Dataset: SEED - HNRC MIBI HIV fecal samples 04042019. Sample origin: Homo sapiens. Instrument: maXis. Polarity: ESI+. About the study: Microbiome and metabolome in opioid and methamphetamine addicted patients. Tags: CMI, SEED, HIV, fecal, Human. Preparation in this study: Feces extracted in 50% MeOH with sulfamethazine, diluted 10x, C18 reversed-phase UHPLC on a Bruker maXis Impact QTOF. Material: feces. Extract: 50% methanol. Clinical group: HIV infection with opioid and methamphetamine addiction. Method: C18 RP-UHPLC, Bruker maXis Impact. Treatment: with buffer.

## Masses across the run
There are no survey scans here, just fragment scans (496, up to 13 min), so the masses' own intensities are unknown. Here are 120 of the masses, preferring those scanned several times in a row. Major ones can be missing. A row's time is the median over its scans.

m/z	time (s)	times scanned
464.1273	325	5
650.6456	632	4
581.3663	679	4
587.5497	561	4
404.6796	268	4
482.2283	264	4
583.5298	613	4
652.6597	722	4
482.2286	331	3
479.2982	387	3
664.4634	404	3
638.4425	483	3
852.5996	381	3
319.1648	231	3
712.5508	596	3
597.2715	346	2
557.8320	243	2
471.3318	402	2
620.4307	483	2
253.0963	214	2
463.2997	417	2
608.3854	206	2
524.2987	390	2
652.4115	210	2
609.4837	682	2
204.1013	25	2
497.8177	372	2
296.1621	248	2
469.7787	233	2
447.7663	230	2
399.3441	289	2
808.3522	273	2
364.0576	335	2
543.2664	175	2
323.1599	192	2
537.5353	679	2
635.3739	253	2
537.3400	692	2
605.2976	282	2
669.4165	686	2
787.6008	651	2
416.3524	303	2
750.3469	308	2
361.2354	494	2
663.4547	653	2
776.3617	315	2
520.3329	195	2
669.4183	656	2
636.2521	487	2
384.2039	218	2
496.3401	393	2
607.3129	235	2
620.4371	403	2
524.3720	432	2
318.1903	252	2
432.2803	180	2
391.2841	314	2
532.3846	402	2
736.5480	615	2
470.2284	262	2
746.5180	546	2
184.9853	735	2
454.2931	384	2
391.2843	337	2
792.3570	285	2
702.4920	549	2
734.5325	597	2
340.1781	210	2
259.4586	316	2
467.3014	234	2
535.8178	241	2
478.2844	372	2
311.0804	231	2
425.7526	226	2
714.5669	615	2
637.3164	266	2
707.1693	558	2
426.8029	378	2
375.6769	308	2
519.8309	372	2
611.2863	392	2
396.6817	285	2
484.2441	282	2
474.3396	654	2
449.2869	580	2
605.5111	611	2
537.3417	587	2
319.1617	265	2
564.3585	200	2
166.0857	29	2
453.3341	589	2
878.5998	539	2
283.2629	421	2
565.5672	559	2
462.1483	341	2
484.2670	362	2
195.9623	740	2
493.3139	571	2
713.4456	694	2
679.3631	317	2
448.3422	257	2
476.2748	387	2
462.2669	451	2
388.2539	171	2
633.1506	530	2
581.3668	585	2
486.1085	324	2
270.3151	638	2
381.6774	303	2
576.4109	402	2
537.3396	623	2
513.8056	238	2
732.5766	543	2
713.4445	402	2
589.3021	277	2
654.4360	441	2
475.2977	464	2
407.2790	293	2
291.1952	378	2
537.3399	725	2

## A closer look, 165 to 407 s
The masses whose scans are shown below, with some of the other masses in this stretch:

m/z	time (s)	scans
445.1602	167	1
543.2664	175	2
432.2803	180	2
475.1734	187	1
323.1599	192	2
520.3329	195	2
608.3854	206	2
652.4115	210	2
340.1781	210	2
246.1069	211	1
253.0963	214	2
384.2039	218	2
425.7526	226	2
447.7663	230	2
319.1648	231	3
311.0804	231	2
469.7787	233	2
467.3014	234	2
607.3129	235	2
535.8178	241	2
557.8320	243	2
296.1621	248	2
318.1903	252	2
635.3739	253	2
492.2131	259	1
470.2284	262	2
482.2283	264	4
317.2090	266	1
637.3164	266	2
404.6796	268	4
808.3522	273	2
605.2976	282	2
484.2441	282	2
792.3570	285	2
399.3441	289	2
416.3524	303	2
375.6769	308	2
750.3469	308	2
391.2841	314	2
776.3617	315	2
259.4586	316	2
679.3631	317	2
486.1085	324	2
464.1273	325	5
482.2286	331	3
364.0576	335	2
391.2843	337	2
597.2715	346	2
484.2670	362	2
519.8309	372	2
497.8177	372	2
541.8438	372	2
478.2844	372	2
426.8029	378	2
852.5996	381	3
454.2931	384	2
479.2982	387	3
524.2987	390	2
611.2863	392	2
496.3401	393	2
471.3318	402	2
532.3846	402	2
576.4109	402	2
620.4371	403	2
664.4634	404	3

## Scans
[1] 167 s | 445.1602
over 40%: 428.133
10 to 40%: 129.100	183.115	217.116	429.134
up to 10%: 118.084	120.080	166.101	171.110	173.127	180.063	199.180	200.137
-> Neutral losses: NH3 to 428.133. Low-mass fragments fit 120.080 C8H10N+. No formula scored well. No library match.

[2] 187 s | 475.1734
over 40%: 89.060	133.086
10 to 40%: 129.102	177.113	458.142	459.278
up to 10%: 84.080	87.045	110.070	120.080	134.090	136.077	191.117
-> Low-mass fragments fit 133.086 C6H13O3+, 129.102 C6H13N2O+, 89.060 C4H9O2+. Often a marker: 133.086 (polyethylene glycol unit), 89.060 (polyethylene glycol unit); isomers are possible. No formula scored well. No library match.

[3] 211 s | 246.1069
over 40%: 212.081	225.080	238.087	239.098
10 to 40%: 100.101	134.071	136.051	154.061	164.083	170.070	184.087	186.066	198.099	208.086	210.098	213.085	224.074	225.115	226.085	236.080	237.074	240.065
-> Low-mass fragments fit 170.070 C10H8N3+. No formula scored well. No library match.

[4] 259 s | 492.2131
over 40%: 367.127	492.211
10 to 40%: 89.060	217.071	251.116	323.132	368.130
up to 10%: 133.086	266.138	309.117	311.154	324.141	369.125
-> Low-mass fragments fit 133.086 C6H13O3+, 89.060 C4H9O2+. No formula scored well. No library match.

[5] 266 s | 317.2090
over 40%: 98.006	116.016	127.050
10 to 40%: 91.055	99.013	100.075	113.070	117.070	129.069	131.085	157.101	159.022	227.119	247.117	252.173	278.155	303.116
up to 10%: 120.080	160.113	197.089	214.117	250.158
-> Low-mass fragments fit 157.101 C12H13+, 131.085 C10H11+, 129.069 C10H9+, 117.070 C9H9+, 113.070 C5H9N2O+, 91.055 C7H7+. Often a marker: 91.055 (benzyl or tropylium); isomers are possible. No formula scored well. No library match.

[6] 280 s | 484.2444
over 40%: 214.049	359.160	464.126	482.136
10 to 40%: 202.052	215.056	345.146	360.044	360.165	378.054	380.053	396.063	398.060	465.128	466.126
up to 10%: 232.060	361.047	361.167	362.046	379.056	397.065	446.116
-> Best ion formula, uncertain: C26H34N3O6+. Some main peaks are unassigned, so the spectrum may be mixed.

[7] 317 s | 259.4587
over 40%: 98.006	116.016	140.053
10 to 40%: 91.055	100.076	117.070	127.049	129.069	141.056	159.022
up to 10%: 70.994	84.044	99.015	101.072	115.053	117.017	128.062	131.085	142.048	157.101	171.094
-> No formula scored well. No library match.

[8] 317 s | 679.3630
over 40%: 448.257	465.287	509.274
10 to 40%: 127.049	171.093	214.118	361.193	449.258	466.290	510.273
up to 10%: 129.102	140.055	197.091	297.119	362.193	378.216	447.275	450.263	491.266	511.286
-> Tentatively CC(C)c1nc(CN(C)C(=O)NC(CCN2CCOCC2)C(=O)NC(CCC(Cc2ccccc2)NC(=O)O)Cc2ccccc2)cs1 or a related isomer (C36H50N6O5S, [M+H]+). Estimated probability 0.52. Class: Carboxylic acids and derivatives.
Chance of each structure for C36H50N6O5S [M+H]+: CC(C)c1nc(CN(C)C(=O)NC(CCN2CCOCC2)C(=O)NC(CCC(Cc2ccccc2)NC(=O)O)Cc2ccccc2)cs1, p=0.39; none of these, p=0.61
Fragment ions: 129.102 C6H13N2O+; 140.055 C3H10NO5+; 214.118 C9H16N3O3+; 297.119 C12H17N4O5+; 509.274 C28H37N4O5+

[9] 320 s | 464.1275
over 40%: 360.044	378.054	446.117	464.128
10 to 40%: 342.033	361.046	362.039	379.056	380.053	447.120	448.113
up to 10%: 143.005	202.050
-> Tentatively COc1cc2c(cc1C(O)c1cccc(Cl)c1F)c(=O)c(C(=O)O)cn2C(CO)C(C)C or a related isomer (C23H23ClFNO6, [M+H]+). Estimated probability 0.50. Class: Quinolines and derivatives.
Chance of each structure for C23H23ClFNO6 [M+H]+: COc1cc2c(cc1C(O)c1cccc(Cl)c1F)c(=O)c(C(=O)O)cn2C(CO)C(C)C, p=0.30; COc1cc2c(cc1Cc1ccc(O)c(Cl)c1F)c(=O)c(C(=O)O)cn2C(CO)C(C)C, p=0.22; COc1cc2c(cc1Cc1cccc(Cl)c1F)c(O)c(C(=O)O)c(=O)n2C(CO)C(C)C, p=0.04; none of these, p=0.44
Fragment ions: 143.005 C7H5ClF+; 360.044 C18H12ClFNO4+; 378.054 C18H14ClFNO5+ (loss of C5H10O); 446.117 C23H22ClFNO5+ (loss of H2O); 464.128 C23H24ClFNO6+ precursor

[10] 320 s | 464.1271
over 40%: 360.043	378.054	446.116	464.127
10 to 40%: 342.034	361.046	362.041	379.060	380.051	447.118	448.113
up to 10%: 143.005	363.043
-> Tentatively COc1cc2c(cc1C(O)c1cccc(Cl)c1F)c(=O)c(C(=O)O)cn2C(CO)C(C)C or a related isomer (C23H23ClFNO6, [M+H]+). Estimated probability 0.50. Class: Quinolines and derivatives.
Chance of each structure for C23H23ClFNO6 [M+H]+: COc1cc2c(cc1C(O)c1cccc(Cl)c1F)c(=O)c(C(=O)O)cn2C(CO)C(C)C, p=0.30; COc1cc2c(cc1Cc1ccc(O)c(Cl)c1F)c(=O)c(C(=O)O)cn2C(CO)C(C)C, p=0.22; COc1cc2c(cc1Cc1cccc(Cl)c1F)c(O)c(C(=O)O)c(=O)n2C(CO)C(C)C, p=0.04; none of these, p=0.44
Fragment ions: 143.005 C7H5ClF+; 360.043 C18H12ClFNO4+; 362.041 C17H13ClNO6+; 378.054 C18H14ClFNO5+ (loss of C5H10O); 446.116 C23H22ClFNO5+ (loss of H2O); 464.127 C23H24ClFNO6+ precursor

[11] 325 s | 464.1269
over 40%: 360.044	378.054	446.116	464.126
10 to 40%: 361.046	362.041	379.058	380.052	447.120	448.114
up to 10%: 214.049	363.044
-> Tentatively COc1cc2c(cc1C(O)c1cccc(Cl)c1F)c(=O)c(C(=O)O)cn2C(CO)C(C)C or a related isomer (C23H23ClFNO6, [M+H]+). Estimated probability 0.50. Class: Quinolines and derivatives.
Chance of each structure for C23H23ClFNO6 [M+H]+: COc1cc2c(cc1C(O)c1cccc(Cl)c1F)c(=O)c(C(=O)O)cn2C(CO)C(C)C, p=0.30; COc1cc2c(cc1Cc1ccc(O)c(Cl)c1F)c(=O)c(C(=O)O)cn2C(CO)C(C)C, p=0.22; COc1cc2c(cc1Cc1cccc(Cl)c1F)c(O)c(C(=O)O)c(=O)n2C(CO)C(C)C, p=0.04; none of these, p=0.44
Fragment ions: 214.049 C12H8NO3+; 360.044 C18H12ClFNO4+; 362.041 C17H13ClNO6+; 378.054 C18H14ClFNO5+ (loss of C5H10O); 446.116 C23H22ClFNO5+ (loss of H2O); 464.126 C23H24ClFNO6+ precursor

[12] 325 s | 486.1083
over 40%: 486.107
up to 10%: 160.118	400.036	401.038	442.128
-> Comes out with scan 9, and the two masses fit one molecule, C23H23ClFNO6, as [M+H]+ there and [M+Na]+ here. So this ion is probably C23H23ClFNNaO6+.

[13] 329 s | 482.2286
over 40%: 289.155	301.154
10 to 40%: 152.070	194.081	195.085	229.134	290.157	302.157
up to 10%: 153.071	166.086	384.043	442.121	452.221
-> Likely formula C26H31N3O6 ([M+H]+, ion C26H32N3O6+). Estimated probability 0.89.
Fragment ions: 152.070 C8H10NO2+; 166.086 C9H12NO2+; 194.081 C10H12NO3+; 229.134 C14H17N2O+; 289.155 C16H21N2O3+; 301.154 C17H21N2O3+

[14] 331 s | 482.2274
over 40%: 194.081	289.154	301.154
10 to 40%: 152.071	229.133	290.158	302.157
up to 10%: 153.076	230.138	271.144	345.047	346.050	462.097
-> Likely formula C26H31N3O6 ([M+H]+, ion C26H32N3O6+). Estimated probability 0.89.
Fragment ions: 152.071 C8H10NO2+; 194.081 C10H12NO3+; 229.133 C14H17N2O+; 271.144 C16H19N2O2+; 289.154 C16H21N2O3+; 301.154 C17H21N2O3+

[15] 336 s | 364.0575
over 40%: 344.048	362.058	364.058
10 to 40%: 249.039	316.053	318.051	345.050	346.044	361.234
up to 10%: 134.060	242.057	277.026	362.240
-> Neutral losses: CH2O2 to 318.051, CH4S to 316.053. No formula scored well. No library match.

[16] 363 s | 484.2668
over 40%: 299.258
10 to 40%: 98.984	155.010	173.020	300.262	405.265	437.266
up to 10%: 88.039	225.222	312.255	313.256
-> Tentatively the lipid LPS 15:0 (C21H42NO9P, [M+H]+). Estimated probability 0.60.
Fragment ions: 88.039 C3H6NO2+; 98.984 H4O4P+; 155.010 C3H8O5P+; 173.020 C3H10O6P+; 225.222 C15H29O+; 299.258 C18H35O3+

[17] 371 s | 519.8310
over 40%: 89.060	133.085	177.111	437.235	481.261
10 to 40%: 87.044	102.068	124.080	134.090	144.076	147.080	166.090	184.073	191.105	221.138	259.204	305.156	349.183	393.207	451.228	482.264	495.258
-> Low-mass fragments fit 144.076 C5H10N3O2+, 89.060 C4H9O2+, 87.044 C4H7O2+. Often a marker: 89.060 (polyethylene glycol unit); isomers are possible. No formula scored well. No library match.

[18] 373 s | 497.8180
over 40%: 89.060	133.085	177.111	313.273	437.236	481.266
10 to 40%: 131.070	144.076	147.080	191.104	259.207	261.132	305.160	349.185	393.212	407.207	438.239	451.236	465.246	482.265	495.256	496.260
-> Low-mass fragments fit 144.076 C5H10N3O2+, 89.060 C4H9O2+. Often a marker: 89.060 (polyethylene glycol unit); isomers are possible. No formula scored well. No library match.

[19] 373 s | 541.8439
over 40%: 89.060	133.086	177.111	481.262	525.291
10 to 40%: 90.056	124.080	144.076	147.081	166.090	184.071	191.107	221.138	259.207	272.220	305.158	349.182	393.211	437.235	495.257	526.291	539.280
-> Low-mass fragments fit 144.076 C5H10N3O2+, 133.086 C6H13O3+, 89.060 C4H9O2+. Often a marker: 133.086 (polyethylene glycol unit), 89.060 (polyethylene glycol unit); isomers are possible. No formula scored well. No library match.

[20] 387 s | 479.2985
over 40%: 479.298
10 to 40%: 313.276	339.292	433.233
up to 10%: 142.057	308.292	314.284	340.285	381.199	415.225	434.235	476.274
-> Best ion formula, uncertain: C25H44NaO7+. This ion alone may not settle the call.

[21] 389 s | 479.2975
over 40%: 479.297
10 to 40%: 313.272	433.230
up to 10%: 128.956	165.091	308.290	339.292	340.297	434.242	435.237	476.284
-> Composition C25H44NaO7+; not identified further. This ion alone may not settle the call.

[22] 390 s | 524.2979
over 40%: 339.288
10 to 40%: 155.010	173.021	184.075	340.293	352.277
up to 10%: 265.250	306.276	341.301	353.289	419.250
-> Tentatively the lipid LPS 18:1 (C24H46NO9P, [M+H]+). Estimated probability 0.66.
Fragment ions: 155.010 C3H8O5P+; 173.021 C3H10O6P+; 184.075 C12H10NO+; 339.288 C21H39O3+

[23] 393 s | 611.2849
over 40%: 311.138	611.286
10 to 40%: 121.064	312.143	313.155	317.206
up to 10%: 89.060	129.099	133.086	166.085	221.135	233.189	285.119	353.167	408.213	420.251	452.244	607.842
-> Likely formula C35H38N4O6 ([M+H]+, ion C35H39N4O6+). Estimated probability 0.92. Class: Tetrapyrroles and derivatives. This scan alone may not settle the call.
Fragment ions: 121.064 C8H9O+; 233.189 C16H25O+; 285.119 C11H17N4O5+; 311.138 C18H19N2O3+; 313.155 C18H21N2O3+; 317.206 C15H29N2O5+; 408.213 C20H30N3O6+; 420.251 C27H34NO3+; 611.286 C35H39N4O6+ precursor

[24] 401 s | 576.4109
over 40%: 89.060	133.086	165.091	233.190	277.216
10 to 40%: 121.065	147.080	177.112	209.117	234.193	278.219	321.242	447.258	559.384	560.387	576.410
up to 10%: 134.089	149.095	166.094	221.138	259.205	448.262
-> Tentatively Anapoe-X-114, CC(C)(C)CC(C)(C)c1ccc(OCCOCCOCCOCCOCCOCCOCCOCCO)cc1 (C30H54O9, [M+NH4]+). Estimated probability 0.59. Class: Benzene and substituted derivatives.
Chance of each structure for C30H54O9 [M+NH4]+: Anapoe-X-114, CC(C)(C)CC(C)(C)c1ccc(OCCOCCOCCOCCOCCOCCOCCOCCO)cc1, p=0.59; none of these, p=0.41
Fragment ions: 89.060 C4H9O2+; 121.065 C8H9O+; 133.086 C6H13O3+; 147.080 C10H11O+; 149.095 C10H13O+; 165.091 C10H13O2+; 177.112 C8H17O4+; 209.117 C12H17O3+; 221.138 C10H21O5+; 233.190 C16H25O+; 259.205 C18H27O+; 277.216 C18H29O2+; 447.258 C22H39O9+; 559.384 C30H55O9+ (loss of NH3); 576.410 C30H58NO9+ precursor

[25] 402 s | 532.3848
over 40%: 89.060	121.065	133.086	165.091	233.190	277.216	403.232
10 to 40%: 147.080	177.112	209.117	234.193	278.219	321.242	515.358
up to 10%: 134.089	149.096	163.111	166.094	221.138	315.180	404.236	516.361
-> Likely CC(C)(C)CC(C)(C)c1ccc(OCCOCCOCCOCCOCCOCCOCCO)cc1 (C28H50O8, [M+NH4]+). Estimated probability 0.76. Class: Benzene and substituted derivatives.
Chance of each structure for C28H50O8 [M+NH4]+: CC(C)(C)CC(C)(C)c1ccc(OCCOCCOCCOCCOCCOCCOCCO)cc1, p=0.76; none of these, p=0.24
Fragment ions: 121.065 C8H9O+; 147.080 C10H11O+; 149.096 C10H13O+; 163.111 C11H15O+; 165.091 C10H13O2+; 209.117 C12H17O3+; 233.190 C16H25O+ (*CCOc1ccc(C(C)(C)CC(C)(C)C)cc1); 277.216 C18H29O2+ (*CCOCCOc1ccc(C(C)(C)CC(C)(C)C)cc1); 315.180 C16H27O6+; 403.232 C20H35O8+ (*c1ccc(OCCOCCOCCOCCOCCOCCOCCO)cc1); 515.358 C28H51O8+ (loss of NH3)

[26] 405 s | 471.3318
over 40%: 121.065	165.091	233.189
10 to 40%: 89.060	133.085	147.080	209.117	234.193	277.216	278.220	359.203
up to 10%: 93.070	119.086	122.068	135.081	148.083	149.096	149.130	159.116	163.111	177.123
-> Tentatively CC(C)(C)CC(C)(C)c1ccc(OCCOCCOCCOCCOCCOCCO)cc1 (C26H46O7, [M+H]+). Estimated probability 0.63. Class: Benzene and substituted derivatives.
Chance of each structure for C26H46O7 [M+H]+: CC(C)(C)CC(C)(C)c1ccc(OCCOCCOCCOCCOCCOCCO)cc1, p=0.63; none of these, p=0.37
Fragment ions: 93.070 C7H9+; 119.086 C9H11+; 121.065 C8H9O+; 135.081 C9H11O+; 147.080 C10H11O+; 149.096 C10H13O+; 159.116 C12H15+; 163.111 C11H15O+; 165.091 C10H13O2+; 209.117 C12H17O3+; 233.189 C16H25O+; 277.216 C18H29O2+

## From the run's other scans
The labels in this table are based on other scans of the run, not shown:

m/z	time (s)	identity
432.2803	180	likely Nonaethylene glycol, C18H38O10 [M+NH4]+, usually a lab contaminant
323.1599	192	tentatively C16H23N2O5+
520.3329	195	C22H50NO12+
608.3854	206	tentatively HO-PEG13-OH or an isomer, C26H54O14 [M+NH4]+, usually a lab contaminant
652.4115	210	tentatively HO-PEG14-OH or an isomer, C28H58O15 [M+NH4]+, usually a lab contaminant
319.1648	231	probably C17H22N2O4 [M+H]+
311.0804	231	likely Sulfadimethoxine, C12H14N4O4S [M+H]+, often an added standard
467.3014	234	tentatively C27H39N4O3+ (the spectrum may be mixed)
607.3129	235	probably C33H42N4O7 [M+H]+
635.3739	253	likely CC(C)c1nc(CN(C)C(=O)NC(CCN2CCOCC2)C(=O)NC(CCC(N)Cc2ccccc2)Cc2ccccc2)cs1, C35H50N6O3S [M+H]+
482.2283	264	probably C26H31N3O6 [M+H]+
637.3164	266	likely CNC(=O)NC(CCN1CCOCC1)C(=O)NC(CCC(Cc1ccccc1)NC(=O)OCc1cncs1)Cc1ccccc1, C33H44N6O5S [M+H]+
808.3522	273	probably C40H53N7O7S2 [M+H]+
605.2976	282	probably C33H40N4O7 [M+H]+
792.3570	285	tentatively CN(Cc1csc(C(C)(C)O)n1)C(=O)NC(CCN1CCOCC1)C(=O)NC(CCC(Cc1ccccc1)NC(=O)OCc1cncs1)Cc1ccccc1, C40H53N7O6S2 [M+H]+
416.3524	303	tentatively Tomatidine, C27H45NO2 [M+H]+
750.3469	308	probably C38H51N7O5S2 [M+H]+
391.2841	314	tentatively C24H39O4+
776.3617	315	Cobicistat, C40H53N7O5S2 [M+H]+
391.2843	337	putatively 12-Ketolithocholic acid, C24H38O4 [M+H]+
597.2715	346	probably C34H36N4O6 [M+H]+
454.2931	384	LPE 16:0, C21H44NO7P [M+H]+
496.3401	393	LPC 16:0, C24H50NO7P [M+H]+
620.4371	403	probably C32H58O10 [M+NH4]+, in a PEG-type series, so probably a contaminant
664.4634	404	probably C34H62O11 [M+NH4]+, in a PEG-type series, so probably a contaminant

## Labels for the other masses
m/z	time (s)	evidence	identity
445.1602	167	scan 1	unlabelled
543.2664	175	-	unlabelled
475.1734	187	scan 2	unlabelled
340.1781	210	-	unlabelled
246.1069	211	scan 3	unlabelled
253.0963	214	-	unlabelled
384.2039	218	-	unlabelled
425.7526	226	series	likely a PEG-type polymer or detergent, in a series with steps of C2H4O
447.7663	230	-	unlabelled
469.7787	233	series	likely a PEG-type polymer or detergent, in a series with steps of C2H4O
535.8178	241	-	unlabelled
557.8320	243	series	likely a PEG-type polymer or detergent, in a series with steps of C2H4O
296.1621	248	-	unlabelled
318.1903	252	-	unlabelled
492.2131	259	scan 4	unlabelled
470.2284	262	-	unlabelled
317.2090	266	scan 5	unlabelled
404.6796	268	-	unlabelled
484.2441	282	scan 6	tentatively C26H34N3O6+ (the spectrum may be mixed)
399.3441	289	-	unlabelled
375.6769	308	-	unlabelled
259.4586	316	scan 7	unlabelled
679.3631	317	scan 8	tentatively CC(C)c1nc(CN(C)C(=O)NC(CCN2CCOCC2)C(=O)NC(CCC(Cc2ccccc2)NC(=O)O)Cc2ccccc2)cs1 or an isomer, C36H50N6O5S [M+H]+
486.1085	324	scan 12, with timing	probably [M+Na]+ of the molecule that gives 464.1273 (C23H23ClFNO6)
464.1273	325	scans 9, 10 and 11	tentatively COc1cc2c(cc1C(O)c1cccc(Cl)c1F)c(=O)c(C(=O)O)cn2C(CO)C(C)C or an isomer, C23H23ClFNO6 [M+H]+
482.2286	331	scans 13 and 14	probably C26H31N3O6 [M+H]+
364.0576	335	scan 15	unlabelled
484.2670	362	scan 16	tentatively LPS 15:0, C21H42NO9P [M+H]+
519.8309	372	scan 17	unlabelled
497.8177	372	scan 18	unlabelled
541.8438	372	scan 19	unlabelled
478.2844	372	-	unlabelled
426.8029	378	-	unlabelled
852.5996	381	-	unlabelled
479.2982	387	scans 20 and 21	tentatively C25H44NaO7+
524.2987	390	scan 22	tentatively LPS 18:1, C24H46NO9P [M+H]+
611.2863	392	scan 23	probably C35H38N4O6 [M+H]+
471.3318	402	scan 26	tentatively CC(C)(C)CC(C)(C)c1ccc(OCCOCCOCCOCCOCCOCCO)cc1, C26H46O7 [M+H]+, usually a lab contaminant
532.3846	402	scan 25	likely CC(C)(C)CC(C)(C)c1ccc(OCCOCCOCCOCCOCCOCCOCCO)cc1, C28H50O8 [M+NH4]+, usually a lab contaminant
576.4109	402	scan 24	tentatively Anapoe-X-114, C30H54O9 [M+NH4]+, usually a lab contaminant

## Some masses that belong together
- At 325 s, 2 masses probably come from one molecule, tentatively COc1cc2c(cc1C(O)c1cccc(Cl)c1F)c(=O)c(C(=O)O)cn2C(CO)C(C)C or an isomer (C23H23ClFNO6): 464.1273 [M+H]+ and 486.1085 [M+Na]+.